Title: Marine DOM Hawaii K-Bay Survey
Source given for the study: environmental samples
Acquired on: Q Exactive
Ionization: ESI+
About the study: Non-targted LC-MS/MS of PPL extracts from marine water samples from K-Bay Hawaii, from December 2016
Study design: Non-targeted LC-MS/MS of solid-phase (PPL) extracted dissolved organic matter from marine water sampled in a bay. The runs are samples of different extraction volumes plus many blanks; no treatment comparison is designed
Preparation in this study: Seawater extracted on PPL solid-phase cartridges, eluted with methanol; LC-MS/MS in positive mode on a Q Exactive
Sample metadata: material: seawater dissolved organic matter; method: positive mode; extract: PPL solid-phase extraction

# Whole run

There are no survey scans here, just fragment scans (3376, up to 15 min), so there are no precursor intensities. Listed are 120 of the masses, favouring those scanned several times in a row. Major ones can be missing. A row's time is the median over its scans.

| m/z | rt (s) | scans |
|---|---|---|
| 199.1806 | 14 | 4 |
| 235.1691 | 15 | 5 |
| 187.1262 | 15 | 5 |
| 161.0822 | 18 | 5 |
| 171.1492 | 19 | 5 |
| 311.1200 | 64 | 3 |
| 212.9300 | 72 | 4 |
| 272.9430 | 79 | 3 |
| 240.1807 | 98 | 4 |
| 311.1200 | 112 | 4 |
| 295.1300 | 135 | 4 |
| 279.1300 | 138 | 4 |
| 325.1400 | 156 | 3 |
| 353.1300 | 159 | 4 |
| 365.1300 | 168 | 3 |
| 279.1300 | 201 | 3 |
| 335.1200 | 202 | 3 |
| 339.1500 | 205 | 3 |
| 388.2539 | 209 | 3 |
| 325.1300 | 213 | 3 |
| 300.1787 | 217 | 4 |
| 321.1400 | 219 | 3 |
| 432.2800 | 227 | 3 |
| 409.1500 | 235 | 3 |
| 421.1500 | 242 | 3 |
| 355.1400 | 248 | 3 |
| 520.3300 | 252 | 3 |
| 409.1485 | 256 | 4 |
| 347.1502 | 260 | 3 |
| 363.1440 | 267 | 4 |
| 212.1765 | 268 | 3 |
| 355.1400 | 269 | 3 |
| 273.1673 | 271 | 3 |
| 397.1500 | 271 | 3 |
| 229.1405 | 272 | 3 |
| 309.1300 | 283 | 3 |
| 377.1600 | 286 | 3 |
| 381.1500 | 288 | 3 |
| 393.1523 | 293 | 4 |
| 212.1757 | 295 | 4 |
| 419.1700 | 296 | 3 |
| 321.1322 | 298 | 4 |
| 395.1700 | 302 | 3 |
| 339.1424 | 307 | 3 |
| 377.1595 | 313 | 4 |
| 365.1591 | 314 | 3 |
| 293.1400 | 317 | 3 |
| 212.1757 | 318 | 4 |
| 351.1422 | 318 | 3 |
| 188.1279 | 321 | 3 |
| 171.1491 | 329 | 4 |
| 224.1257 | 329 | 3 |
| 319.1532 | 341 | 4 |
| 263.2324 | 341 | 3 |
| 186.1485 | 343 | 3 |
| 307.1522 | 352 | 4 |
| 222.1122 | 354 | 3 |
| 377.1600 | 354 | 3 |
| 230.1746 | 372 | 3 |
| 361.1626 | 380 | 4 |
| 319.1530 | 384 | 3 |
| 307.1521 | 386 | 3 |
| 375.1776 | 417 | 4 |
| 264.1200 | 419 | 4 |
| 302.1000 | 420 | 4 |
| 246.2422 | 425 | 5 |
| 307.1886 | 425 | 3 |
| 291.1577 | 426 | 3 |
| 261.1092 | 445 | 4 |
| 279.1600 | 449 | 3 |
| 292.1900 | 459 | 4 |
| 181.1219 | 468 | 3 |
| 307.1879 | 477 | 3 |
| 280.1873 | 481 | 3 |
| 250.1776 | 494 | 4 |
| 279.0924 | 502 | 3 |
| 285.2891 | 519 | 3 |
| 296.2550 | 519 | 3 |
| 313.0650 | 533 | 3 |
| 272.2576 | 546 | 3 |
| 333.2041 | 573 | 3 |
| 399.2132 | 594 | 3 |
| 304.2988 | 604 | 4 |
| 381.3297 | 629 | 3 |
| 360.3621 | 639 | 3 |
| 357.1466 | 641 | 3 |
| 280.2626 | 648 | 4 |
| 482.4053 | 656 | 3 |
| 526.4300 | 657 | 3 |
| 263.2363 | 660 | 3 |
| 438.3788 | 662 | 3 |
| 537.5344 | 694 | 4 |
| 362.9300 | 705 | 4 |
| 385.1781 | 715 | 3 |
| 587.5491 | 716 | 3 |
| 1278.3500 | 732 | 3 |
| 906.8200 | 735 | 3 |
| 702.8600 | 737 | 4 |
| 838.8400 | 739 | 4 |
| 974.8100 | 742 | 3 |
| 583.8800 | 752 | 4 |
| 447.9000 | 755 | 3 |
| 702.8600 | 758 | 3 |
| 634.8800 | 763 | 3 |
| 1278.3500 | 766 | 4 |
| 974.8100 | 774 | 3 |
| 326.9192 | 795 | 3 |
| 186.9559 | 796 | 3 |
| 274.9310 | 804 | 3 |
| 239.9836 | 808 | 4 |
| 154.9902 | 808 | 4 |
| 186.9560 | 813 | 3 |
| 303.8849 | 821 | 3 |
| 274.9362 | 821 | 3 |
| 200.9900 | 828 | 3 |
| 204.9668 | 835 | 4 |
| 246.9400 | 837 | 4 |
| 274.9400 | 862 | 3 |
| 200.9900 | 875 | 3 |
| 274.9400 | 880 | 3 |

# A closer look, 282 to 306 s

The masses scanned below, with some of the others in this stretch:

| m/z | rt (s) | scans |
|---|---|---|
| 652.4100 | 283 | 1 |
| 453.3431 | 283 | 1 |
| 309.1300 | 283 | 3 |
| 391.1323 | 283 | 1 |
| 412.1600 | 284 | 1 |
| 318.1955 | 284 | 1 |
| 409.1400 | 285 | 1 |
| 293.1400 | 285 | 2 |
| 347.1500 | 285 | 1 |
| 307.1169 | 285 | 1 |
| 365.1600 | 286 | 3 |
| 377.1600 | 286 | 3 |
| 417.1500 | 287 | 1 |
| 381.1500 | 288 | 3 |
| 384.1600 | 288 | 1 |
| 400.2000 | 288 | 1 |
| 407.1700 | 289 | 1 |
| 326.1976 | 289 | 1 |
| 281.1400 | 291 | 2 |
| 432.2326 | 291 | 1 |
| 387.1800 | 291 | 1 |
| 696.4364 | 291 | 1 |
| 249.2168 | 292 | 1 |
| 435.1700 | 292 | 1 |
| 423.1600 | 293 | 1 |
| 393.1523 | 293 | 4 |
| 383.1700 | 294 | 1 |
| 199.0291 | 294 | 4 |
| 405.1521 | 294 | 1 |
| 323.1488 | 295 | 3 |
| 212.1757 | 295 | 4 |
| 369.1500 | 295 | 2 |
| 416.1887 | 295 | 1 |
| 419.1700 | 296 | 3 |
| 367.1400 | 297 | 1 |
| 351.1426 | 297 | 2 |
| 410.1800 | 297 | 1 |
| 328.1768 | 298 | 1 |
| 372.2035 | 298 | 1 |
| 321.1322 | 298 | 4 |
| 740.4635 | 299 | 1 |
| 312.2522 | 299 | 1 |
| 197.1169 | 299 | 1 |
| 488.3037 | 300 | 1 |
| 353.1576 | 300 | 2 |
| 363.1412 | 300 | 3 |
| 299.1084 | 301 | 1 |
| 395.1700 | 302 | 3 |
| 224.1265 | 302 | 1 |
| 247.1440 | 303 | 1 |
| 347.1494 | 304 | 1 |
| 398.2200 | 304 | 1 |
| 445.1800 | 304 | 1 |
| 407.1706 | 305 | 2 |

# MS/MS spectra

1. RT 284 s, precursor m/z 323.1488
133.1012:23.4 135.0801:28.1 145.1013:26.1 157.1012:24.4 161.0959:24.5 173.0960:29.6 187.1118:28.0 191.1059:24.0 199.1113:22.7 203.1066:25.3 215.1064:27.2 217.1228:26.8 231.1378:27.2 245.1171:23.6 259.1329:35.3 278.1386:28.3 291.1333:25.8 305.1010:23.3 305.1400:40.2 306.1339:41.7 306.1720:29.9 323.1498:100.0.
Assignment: Likely formula C17H22O6 ([M+H]+, ion C17H23O6+).
Chance of each structure for C17H22O6 [M+H]+: CC1CC2OC(=O)C3(C)C2C(OC3(C)O)C2(C)C(=O)C3OC3C12 (6%); Manginoid F, CC12CC34CC5(OC3(O1)C1(O)COC(C1)C4=O)C2CCC5(C)O (6%); other (88%)
Fragment ions: 323.1498 C17H23O6+ precursor; 259.1329 C16H19O3+ (CH2O2 + H2O lost); 245.1171 C15H17O3+ (C2H6O3 lost); 231.1378 C15H19O2+ (C2H4O4 lost); 217.1228 C14H17O2+; 215.1064 C14H15O2+; 203.1066 C13H15O2+; 199.1113 C14H15O+; 191.1059 C12H15O2+; 187.1118 C13H15O+; 173.0960 C12H13O+; 161.0959 C11H13O+; 157.1012 C12H13+; 145.1013 C11H13+; 135.0801 C9H11O+; 133.1012 C10H13+

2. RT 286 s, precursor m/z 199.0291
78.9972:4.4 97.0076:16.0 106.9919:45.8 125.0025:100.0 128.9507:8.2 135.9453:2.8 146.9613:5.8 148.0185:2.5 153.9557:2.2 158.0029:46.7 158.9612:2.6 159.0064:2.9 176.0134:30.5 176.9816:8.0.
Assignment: Likely inorganic or metal-containing ion. A better scan would help confirm this.

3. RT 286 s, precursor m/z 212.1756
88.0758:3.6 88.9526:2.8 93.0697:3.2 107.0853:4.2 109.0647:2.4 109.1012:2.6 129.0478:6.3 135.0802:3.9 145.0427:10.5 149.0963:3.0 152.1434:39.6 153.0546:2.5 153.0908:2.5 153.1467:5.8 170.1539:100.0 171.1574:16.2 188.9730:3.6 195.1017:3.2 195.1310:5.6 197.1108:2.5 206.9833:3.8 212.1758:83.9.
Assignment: Best ion formula, uncertain: C11H22N3O+. A better scan would help confirm this.
Fragment ions: 212.1758 C11H22N3O+ precursor; 170.1539 C10H20NO+ (CH2N2 lost); 152.1434 C10H18N+ (CH4N2O lost); 107.0853 C8H11+

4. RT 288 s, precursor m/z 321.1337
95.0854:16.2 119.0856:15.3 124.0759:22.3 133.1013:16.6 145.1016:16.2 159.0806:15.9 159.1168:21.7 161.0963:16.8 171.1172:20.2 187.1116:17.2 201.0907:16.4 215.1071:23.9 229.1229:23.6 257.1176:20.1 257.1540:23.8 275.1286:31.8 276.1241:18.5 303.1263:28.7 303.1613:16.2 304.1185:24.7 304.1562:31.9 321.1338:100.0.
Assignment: Best ion formula, uncertain: C17H21O6+.
Fragment ions: 321.1338 C17H21O6+ precursor; 275.1286 C16H19O4+ (CH2O2 lost); 257.1176 C16H17O3+ (CH2O2 + H2O lost); 229.1229 C15H17O2+ (C2H4O4 lost); 215.1071 C14H15O2+; 201.0907 C13H13O2+; 187.1116 C13H15O+; 171.1172 C13H15+; 161.0963 C11H13O+; 159.1168 C12H15+; 159.0806 C11H11O+; 145.1016 C11H13+; 133.1013 C10H13+; 119.0856 C9H11+; 95.0854 C7H11+

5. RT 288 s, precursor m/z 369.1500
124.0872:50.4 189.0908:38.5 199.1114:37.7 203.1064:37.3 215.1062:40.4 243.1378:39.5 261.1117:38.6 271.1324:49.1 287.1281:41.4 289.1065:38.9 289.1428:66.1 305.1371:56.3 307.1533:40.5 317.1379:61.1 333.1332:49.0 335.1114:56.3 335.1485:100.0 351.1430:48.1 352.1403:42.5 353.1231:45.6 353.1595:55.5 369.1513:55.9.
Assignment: Likely metal adduct ion.

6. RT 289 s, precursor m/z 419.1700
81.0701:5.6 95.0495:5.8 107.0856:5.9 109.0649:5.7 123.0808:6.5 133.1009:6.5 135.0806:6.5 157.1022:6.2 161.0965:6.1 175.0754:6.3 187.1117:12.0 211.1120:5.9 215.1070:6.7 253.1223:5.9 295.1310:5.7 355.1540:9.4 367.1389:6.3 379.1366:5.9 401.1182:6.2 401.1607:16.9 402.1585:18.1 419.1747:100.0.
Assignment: Losses from the precursor: H2O to 401.1607, CH2O2 + H2O to 355.1540. Low-mass fragments fit 135.0806 C9H11O+, 133.1009 C10H13+, 123.0808 C8H11O+, 109.0649 C7H9O+, 107.0856 C8H11+, 95.0495 C6H7O+, 81.0701 C6H9+. Formula: undetermined. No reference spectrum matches.

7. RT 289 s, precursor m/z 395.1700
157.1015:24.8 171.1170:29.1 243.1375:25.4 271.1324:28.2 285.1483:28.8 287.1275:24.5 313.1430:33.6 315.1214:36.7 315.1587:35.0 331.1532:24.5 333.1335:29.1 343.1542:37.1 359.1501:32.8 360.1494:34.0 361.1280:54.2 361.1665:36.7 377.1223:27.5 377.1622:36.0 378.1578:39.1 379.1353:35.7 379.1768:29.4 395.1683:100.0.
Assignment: Likely formula C20H26O8 ([M+H]+, ion C20H27O8+).
Fragment ions: 395.1683 C20H27O8+ precursor; 361.1280 C19H21O7+; 359.1501 C20H23O6+ (2 H2O lost); 333.1335 C18H21O6+ (C2H6O2 lost); 331.1532 C19H23O5+ (CH2O2 + H2O lost); 315.1587 C19H23O4+ (CH4O4 lost); 315.1214 C18H19O5+; 313.1430 C19H21O4+; 287.1275 C17H19O4+; 285.1483 C18H21O3+; 271.1324 C17H19O3+; 243.1375 C16H19O2+; 171.1170 C13H15+; 157.1015 C12H13+

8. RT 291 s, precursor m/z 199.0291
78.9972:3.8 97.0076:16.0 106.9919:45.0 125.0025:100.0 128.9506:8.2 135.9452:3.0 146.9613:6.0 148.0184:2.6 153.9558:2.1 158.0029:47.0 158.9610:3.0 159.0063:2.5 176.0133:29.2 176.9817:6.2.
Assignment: Likely inorganic or metal-containing ion. A better scan would help confirm this.

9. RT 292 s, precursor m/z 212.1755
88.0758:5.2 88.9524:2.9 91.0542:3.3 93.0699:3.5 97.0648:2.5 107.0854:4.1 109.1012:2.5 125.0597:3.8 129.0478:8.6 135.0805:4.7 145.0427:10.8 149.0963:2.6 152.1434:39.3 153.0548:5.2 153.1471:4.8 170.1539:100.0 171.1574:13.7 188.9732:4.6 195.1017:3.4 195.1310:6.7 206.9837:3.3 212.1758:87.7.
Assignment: Best ion formula, uncertain: C11H22N3O+. A better scan would help confirm this.
Fragment ions: 212.1758 C11H22N3O+ precursor; 170.1539 C10H20NO+ (CH2N2 lost); 152.1434 C10H18N+ (CH4N2O lost); 107.0854 C8H11+; 88.0758 C4H10NO+

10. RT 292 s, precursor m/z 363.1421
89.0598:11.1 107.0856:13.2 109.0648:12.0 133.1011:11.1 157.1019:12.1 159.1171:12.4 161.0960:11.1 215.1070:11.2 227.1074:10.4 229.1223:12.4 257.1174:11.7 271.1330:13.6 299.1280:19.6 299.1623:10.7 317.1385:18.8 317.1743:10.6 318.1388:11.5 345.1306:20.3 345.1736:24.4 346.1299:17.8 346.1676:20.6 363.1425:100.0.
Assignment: Likely formula C19H22O7 ([M+H]+, ion C19H23O7+).
Chance of each structure for C19H22O7 [M+H]+: Nagilactone C, CC(C)c1oc(=O)cc2c1C(O)C1OC(=O)C3(C)C(O)C4OC4C2(C)C13 (17%); other (83%)
Fragment ions: 363.1425 C19H23O7+ precursor; 317.1385 C18H21O5+ (CH2O2 lost); 299.1280 C18H19O4+ (CH2O2 + H2O lost); 271.1330 C17H19O3+ (C2H4O4 lost); 257.1174 C16H17O3+; 229.1223 C15H17O2+; 227.1074 C15H15O2+; 215.1070 C14H15O2+; 161.0960 C11H13O+; 159.1171 C12H15+; 157.1019 C12H13+; 133.1011 C10H13+; 109.0648 C7H9O+; 107.0856 C8H11+; 89.0598 C4H9O2+

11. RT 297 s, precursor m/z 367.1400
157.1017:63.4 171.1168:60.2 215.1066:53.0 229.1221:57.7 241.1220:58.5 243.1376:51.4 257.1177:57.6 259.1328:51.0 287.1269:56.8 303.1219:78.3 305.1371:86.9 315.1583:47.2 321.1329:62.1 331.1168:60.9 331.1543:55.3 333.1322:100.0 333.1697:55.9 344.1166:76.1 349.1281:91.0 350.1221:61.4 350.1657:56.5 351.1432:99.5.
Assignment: Likely metal adduct ion.

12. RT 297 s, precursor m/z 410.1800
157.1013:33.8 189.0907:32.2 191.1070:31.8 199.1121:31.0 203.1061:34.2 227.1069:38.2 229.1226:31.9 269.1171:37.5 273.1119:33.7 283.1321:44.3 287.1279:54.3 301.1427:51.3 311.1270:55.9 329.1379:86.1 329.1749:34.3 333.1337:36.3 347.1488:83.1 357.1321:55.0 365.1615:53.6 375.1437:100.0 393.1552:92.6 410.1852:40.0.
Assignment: Likely formula C20H24O8 ([M+NH4]+, ion C20H28NO8+).
Fragment ions: 410.1852 C20H28NO8+ precursor; 393.1552 C20H25O8+ (NH3 lost); 375.1437 C20H23O7+ (H2O + NH3 lost); 357.1321 C20H21O6+ (2 H2O + NH3 lost); 347.1488 C19H23O6+ (CH5NO2 lost); 333.1337 C18H21O6+ (C2H7NO2 lost); 329.1379 C19H21O5+; 311.1270 C19H19O4+; 301.1427 C18H21O4+; 287.1279 C17H19O4+; 283.1321 C18H19O3+; 273.1119 C16H17O4+; 269.1171 C17H17O3+; 229.1226 C15H17O2+; 227.1069 C15H15O2+; 203.1061 C13H15O2+; 199.1121 C14H15O+; 191.1070 C12H15O2+; 189.0907 C12H13O2+; 157.1013 C12H13+

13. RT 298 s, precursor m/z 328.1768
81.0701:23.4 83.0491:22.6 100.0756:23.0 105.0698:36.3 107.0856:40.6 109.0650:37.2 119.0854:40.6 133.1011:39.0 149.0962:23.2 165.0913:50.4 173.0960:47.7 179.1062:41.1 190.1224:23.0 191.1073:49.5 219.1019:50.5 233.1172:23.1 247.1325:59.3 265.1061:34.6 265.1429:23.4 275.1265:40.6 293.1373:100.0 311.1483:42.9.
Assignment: Low-mass fragments fit 149.0962 C10H13O+, 133.1011 C10H13+, 119.0854 C9H11+, 109.0650 C7H9O+, 107.0856 C8H11+, 105.0698 C8H9+, 100.0756 C5H10NO+, 83.0491 C5H7O+, 81.0701 C6H9+. Formula: undetermined. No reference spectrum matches.

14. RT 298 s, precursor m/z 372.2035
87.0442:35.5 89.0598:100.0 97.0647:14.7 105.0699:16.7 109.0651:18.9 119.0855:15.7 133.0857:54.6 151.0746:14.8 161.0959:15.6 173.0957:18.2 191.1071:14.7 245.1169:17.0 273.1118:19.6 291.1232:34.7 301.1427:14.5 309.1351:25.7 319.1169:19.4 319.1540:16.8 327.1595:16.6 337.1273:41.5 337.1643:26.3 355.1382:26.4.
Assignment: Low-mass fragments fit 119.0855 C9H11+, 109.0651 C7H9O+, 105.0699 C8H9+, 97.0647 C6H9O+, 89.0598 C4H9O2+, 87.0442 C4H7O2+. Formula: undetermined. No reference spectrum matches.

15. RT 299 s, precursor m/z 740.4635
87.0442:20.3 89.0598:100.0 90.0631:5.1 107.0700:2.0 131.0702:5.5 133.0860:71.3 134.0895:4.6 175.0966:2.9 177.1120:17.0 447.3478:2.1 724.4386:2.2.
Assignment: [M+NH4]+ of C32H66O17, probably HO-PEG16-OH, OCCOCCOCCOCCOCCOCCOCCOCCOCCOCCOCCOCCOCCOCCOCCOCCO.
Chance of each structure for C32H66O17 [M+NH4]+: HO-PEG16-OH, OCCOCCOCCOCCOCCOCCOCCOCCOCCOCCOCCOCCOCCOCCOCCOCCO (84%); other (16%)
Fragment ions: 177.1120 C8H17O4+ (*CCOCCOCCOCCO); 133.0860 C6H13O3+ (*CCOCCOCCO); 131.0702 C6H11O3+; 89.0598 C4H9O2+ (*CCOCCO); 87.0442 C4H7O2+

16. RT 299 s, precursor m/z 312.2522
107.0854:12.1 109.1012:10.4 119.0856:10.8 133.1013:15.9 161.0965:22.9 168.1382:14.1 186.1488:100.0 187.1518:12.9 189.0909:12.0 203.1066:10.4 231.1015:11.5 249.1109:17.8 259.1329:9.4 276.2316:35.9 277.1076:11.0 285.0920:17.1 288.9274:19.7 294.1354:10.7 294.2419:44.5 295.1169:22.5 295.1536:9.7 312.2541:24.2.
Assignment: Likely formula C18H33NO3 ([M+H]+, ion C18H34NO3+).
Fragment ions: 312.2541 C18H34NO3+ precursor; 294.2419 C18H32NO2+ (H2O lost); 276.2316 C18H30NO+ (2 H2O lost); 186.1488 C10H20NO2+; 168.1382 C10H18NO+; 161.0965 C11H13O+; 133.1013 C10H13+; 119.0856 C9H11+; 109.1012 C8H13+; 107.0854 C8H11+

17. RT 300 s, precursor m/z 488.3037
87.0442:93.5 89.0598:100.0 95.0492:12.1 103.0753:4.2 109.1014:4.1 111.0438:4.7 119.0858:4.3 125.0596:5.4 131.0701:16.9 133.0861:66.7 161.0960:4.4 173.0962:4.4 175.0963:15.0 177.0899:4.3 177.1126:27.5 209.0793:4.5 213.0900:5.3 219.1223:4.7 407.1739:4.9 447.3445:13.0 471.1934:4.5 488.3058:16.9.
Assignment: Likely formula C21H42O11 ([M+NH4]+, ion C21H46NO11+).
Chance of each structure: OCCOCCOCCOCCOCCOCCOCCOCCOCCOCC1CO1 as [M+NH4]+ (11%); COCCOCCOCCOCCOCCOCCOCCOCCOCCC(=O)OC as [M+NH4]+ (9%); NCOCCOCCOCCOCCOCCOCCOCCOCCOCCOCCO as [M+H]+ (5%); other (75%)
Fragment ions: 488.3058 C21H46NO11+ precursor; 219.1223 C10H19O5+; 177.1126 C8H17O4+; 175.0963 C8H15O4+; 173.0962 C12H13O+; 161.0960 C11H13O+; 133.0861 C6H13O3+; 131.0701 C6H11O3+; 125.0596 C7H9O2+; 119.0858 C9H11+; 111.0438 C6H7O2+; 109.1014 C8H13+; 103.0753 C5H11O2+; 95.0492 C6H7O+; 89.0598 C4H9O2+; 87.0442 C4H7O2+

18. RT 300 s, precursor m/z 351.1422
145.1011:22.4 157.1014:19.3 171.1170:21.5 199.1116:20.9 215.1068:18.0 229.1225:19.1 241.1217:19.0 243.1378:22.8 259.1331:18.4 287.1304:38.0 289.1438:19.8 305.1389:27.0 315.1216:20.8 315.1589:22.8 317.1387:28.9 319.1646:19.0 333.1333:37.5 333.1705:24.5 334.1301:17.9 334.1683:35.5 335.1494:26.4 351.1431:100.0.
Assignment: Best ion formula, uncertain: C18H23O7+. A better scan would help confirm this.
Fragment ions: 351.1431 C18H23O7+ precursor; 333.1333 C18H21O6+ (H2O lost); 315.1216 C18H19O5+ (2 H2O lost); 305.1389 C17H21O5+ (CH2O2 lost); 289.1438 C17H21O4+ (CH2O3 lost); 259.1331 C16H19O3+ (C2H4O4 lost); 243.1378 C16H19O2+; 241.1217 C16H17O2+; 229.1225 C15H17O2+; 215.1068 C14H15O2+; 199.1116 C14H15O+; 171.1170 C13H15+; 157.1014 C12H13+; 145.1011 C11H13+

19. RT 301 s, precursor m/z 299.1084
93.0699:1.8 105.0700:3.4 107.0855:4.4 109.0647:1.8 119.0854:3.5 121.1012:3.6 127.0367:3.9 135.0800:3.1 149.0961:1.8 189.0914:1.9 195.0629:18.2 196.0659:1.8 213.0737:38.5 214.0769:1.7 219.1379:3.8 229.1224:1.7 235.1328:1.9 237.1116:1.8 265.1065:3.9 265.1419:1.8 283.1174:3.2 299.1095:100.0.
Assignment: Likely formula C12H20O7 ([M+Na]+, ion C12H20NaO7+).
Chance of each structure for C12H20O7 [M+Na]+: 3R-[3R-(3R-Hydroxybutyryloxy)-butyryloxy)buteric acid, CC(O)CC(=O)OC(C)CC(=O)OC(C)CC(=O)O (49%); other (51%)
Fragment ions: 299.1095 C12H20NaO7+ precursor; 213.0737 C8H14NaO5+ (C4H6O2 lost); 195.0629 C8H12NaO4+; 149.0961 C10H13O+; 135.0800 C9H11O+; 127.0367 C4H8NaO3+; 121.1012 C9H13+; 119.0854 C9H11+; 109.0647 C7H9O+; 107.0855 C8H11+; 105.0700 C8H9+; 93.0699 C7H9+

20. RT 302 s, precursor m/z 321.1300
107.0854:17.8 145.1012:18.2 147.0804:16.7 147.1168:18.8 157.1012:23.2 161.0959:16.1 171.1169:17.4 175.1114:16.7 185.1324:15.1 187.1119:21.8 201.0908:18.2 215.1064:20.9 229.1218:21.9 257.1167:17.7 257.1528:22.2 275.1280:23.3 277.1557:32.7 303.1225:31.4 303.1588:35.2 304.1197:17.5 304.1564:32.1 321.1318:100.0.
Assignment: Low-mass fragments fit 171.1169 C13H15+, 157.1012 C12H13+, 147.1168 C11H15+, 145.1012 C11H13+, 107.0854 C8H11+. Formula: undetermined. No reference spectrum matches.

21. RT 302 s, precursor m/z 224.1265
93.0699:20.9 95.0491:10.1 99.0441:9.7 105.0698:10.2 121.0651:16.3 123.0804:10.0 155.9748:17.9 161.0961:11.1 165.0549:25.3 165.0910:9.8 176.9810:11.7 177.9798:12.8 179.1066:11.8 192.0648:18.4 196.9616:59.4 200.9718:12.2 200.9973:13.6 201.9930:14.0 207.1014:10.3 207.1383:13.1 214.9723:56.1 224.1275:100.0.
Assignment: Best ion formula, uncertain: C12H18NO3+. Some main peaks are unassigned, so the spectrum may be mixed.

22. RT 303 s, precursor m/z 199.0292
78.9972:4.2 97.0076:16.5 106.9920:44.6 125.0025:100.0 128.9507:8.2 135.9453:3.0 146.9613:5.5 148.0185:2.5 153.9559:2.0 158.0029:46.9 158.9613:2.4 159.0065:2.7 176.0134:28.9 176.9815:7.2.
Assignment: Likely inorganic or metal-containing ion. A better scan would help confirm this.

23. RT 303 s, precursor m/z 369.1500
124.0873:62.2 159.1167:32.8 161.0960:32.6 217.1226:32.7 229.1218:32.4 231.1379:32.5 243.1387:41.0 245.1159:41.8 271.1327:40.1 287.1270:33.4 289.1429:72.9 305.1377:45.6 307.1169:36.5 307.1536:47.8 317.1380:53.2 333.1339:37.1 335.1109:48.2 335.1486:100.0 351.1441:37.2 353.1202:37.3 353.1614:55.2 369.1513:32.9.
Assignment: Low-mass fragments fit 159.1167 C12H15+. Formula: undetermined. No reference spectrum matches.

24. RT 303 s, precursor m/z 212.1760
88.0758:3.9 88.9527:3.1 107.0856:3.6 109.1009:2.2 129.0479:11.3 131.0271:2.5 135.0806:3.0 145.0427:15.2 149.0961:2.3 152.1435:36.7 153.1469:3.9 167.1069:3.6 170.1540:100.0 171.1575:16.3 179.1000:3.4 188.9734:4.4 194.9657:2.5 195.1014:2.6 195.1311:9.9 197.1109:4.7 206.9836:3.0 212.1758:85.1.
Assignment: Best ion formula, uncertain: C11H22N3O+. A better scan would help confirm this.
Fragment ions: 212.1758 C11H22N3O+ precursor; 170.1540 C10H20NO+ (CH2N2 lost); 152.1435 C10H18N+ (CH4N2O lost)

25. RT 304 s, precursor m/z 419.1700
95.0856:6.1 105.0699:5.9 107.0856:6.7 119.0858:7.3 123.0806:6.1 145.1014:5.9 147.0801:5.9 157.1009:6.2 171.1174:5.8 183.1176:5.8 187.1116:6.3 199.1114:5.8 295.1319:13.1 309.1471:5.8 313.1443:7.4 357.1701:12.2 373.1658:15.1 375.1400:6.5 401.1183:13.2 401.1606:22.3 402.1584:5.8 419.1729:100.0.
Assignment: Losses from the precursor: H2O to 401.1606, CH2O2 to 373.1658. Low-mass fragments fit 171.1174 C13H15+, 157.1009 C12H13+, 145.1014 C11H13+, 123.0806 C8H11O+, 119.0858 C9H11+, 107.0856 C8H11+, 105.0699 C8H9+, 95.0856 C7H11+. Formula: undetermined. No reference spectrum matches.

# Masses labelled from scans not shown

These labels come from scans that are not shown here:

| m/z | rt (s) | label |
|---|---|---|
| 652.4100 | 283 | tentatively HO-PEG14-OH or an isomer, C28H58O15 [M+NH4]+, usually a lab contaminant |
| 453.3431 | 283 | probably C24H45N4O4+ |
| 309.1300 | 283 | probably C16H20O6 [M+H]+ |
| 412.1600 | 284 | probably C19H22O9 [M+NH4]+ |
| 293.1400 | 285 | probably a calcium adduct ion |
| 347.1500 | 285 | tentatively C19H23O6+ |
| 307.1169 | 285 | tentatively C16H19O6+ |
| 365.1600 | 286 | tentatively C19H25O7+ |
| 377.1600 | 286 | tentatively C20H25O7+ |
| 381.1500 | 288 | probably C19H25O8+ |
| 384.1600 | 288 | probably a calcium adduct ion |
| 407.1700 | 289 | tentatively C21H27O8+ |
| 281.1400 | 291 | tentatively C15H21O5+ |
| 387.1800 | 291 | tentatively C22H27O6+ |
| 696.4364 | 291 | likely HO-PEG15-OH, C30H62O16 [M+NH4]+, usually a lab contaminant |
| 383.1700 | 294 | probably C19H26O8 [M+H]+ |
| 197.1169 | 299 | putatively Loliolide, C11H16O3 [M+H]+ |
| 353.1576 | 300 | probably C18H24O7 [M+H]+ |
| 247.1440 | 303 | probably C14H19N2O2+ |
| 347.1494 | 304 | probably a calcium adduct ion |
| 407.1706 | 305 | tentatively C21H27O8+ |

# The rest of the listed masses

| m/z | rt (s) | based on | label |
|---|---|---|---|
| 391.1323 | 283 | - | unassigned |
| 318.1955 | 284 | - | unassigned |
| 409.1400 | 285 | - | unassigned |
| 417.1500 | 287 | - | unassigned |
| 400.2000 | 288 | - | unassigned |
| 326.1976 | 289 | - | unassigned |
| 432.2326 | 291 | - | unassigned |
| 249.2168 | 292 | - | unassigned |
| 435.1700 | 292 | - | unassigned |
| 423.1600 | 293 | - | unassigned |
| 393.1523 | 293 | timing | probably [M+H]+ of the molecule that gives 410.1800 (C20H24O8) |
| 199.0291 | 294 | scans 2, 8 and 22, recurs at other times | probably an inorganic or metal-containing ion (perhaps background, or a peak's tail) |
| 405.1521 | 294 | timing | probably [M+Na]+ of the molecule that gives 383.1700 (C19H26O8) |
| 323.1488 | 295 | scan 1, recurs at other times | probably C17H22O6 [M+H]+ (perhaps background, or a peak's tail) |
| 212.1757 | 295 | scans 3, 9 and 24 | tentatively C11H22N3O+ |
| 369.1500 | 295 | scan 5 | probably a metal adduct ion |
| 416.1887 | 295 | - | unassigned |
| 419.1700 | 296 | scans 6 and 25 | unassigned |
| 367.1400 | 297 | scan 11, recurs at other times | probably a metal adduct ion (perhaps background, or a peak's tail) |
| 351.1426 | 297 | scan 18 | tentatively C18H23O7+ |
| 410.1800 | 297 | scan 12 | probably C20H24O8 [M+NH4]+ |
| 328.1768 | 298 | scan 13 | unassigned |
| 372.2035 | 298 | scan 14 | unassigned |
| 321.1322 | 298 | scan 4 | tentatively C17H21O6+ |
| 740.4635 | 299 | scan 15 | likely HO-PEG16-OH, C32H66O17 [M+NH4]+, usually a lab contaminant |
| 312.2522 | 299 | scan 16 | probably C18H33NO3 [M+H]+ |
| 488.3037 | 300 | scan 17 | probably C21H42O11 [M+NH4]+ |
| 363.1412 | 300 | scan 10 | probably C19H22O7 [M+H]+ |
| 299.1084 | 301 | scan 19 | probably C12H20O7 [M+Na]+ |
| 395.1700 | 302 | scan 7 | probably C20H26O8 [M+H]+ |
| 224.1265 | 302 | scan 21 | tentatively C12H18NO3+ (the spectrum may be mixed) |
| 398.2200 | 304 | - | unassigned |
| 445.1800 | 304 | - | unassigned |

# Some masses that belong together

- At 294 s, 2 masses probably come from one molecule, C19H26O8: 383.1700 [M+H]+ and 405.1521 [M+Na]+.
- At 297 s, 2 masses probably come from one molecule, C20H24O8: 410.1800 [M+NH4]+ and 393.1523 [M+H]+.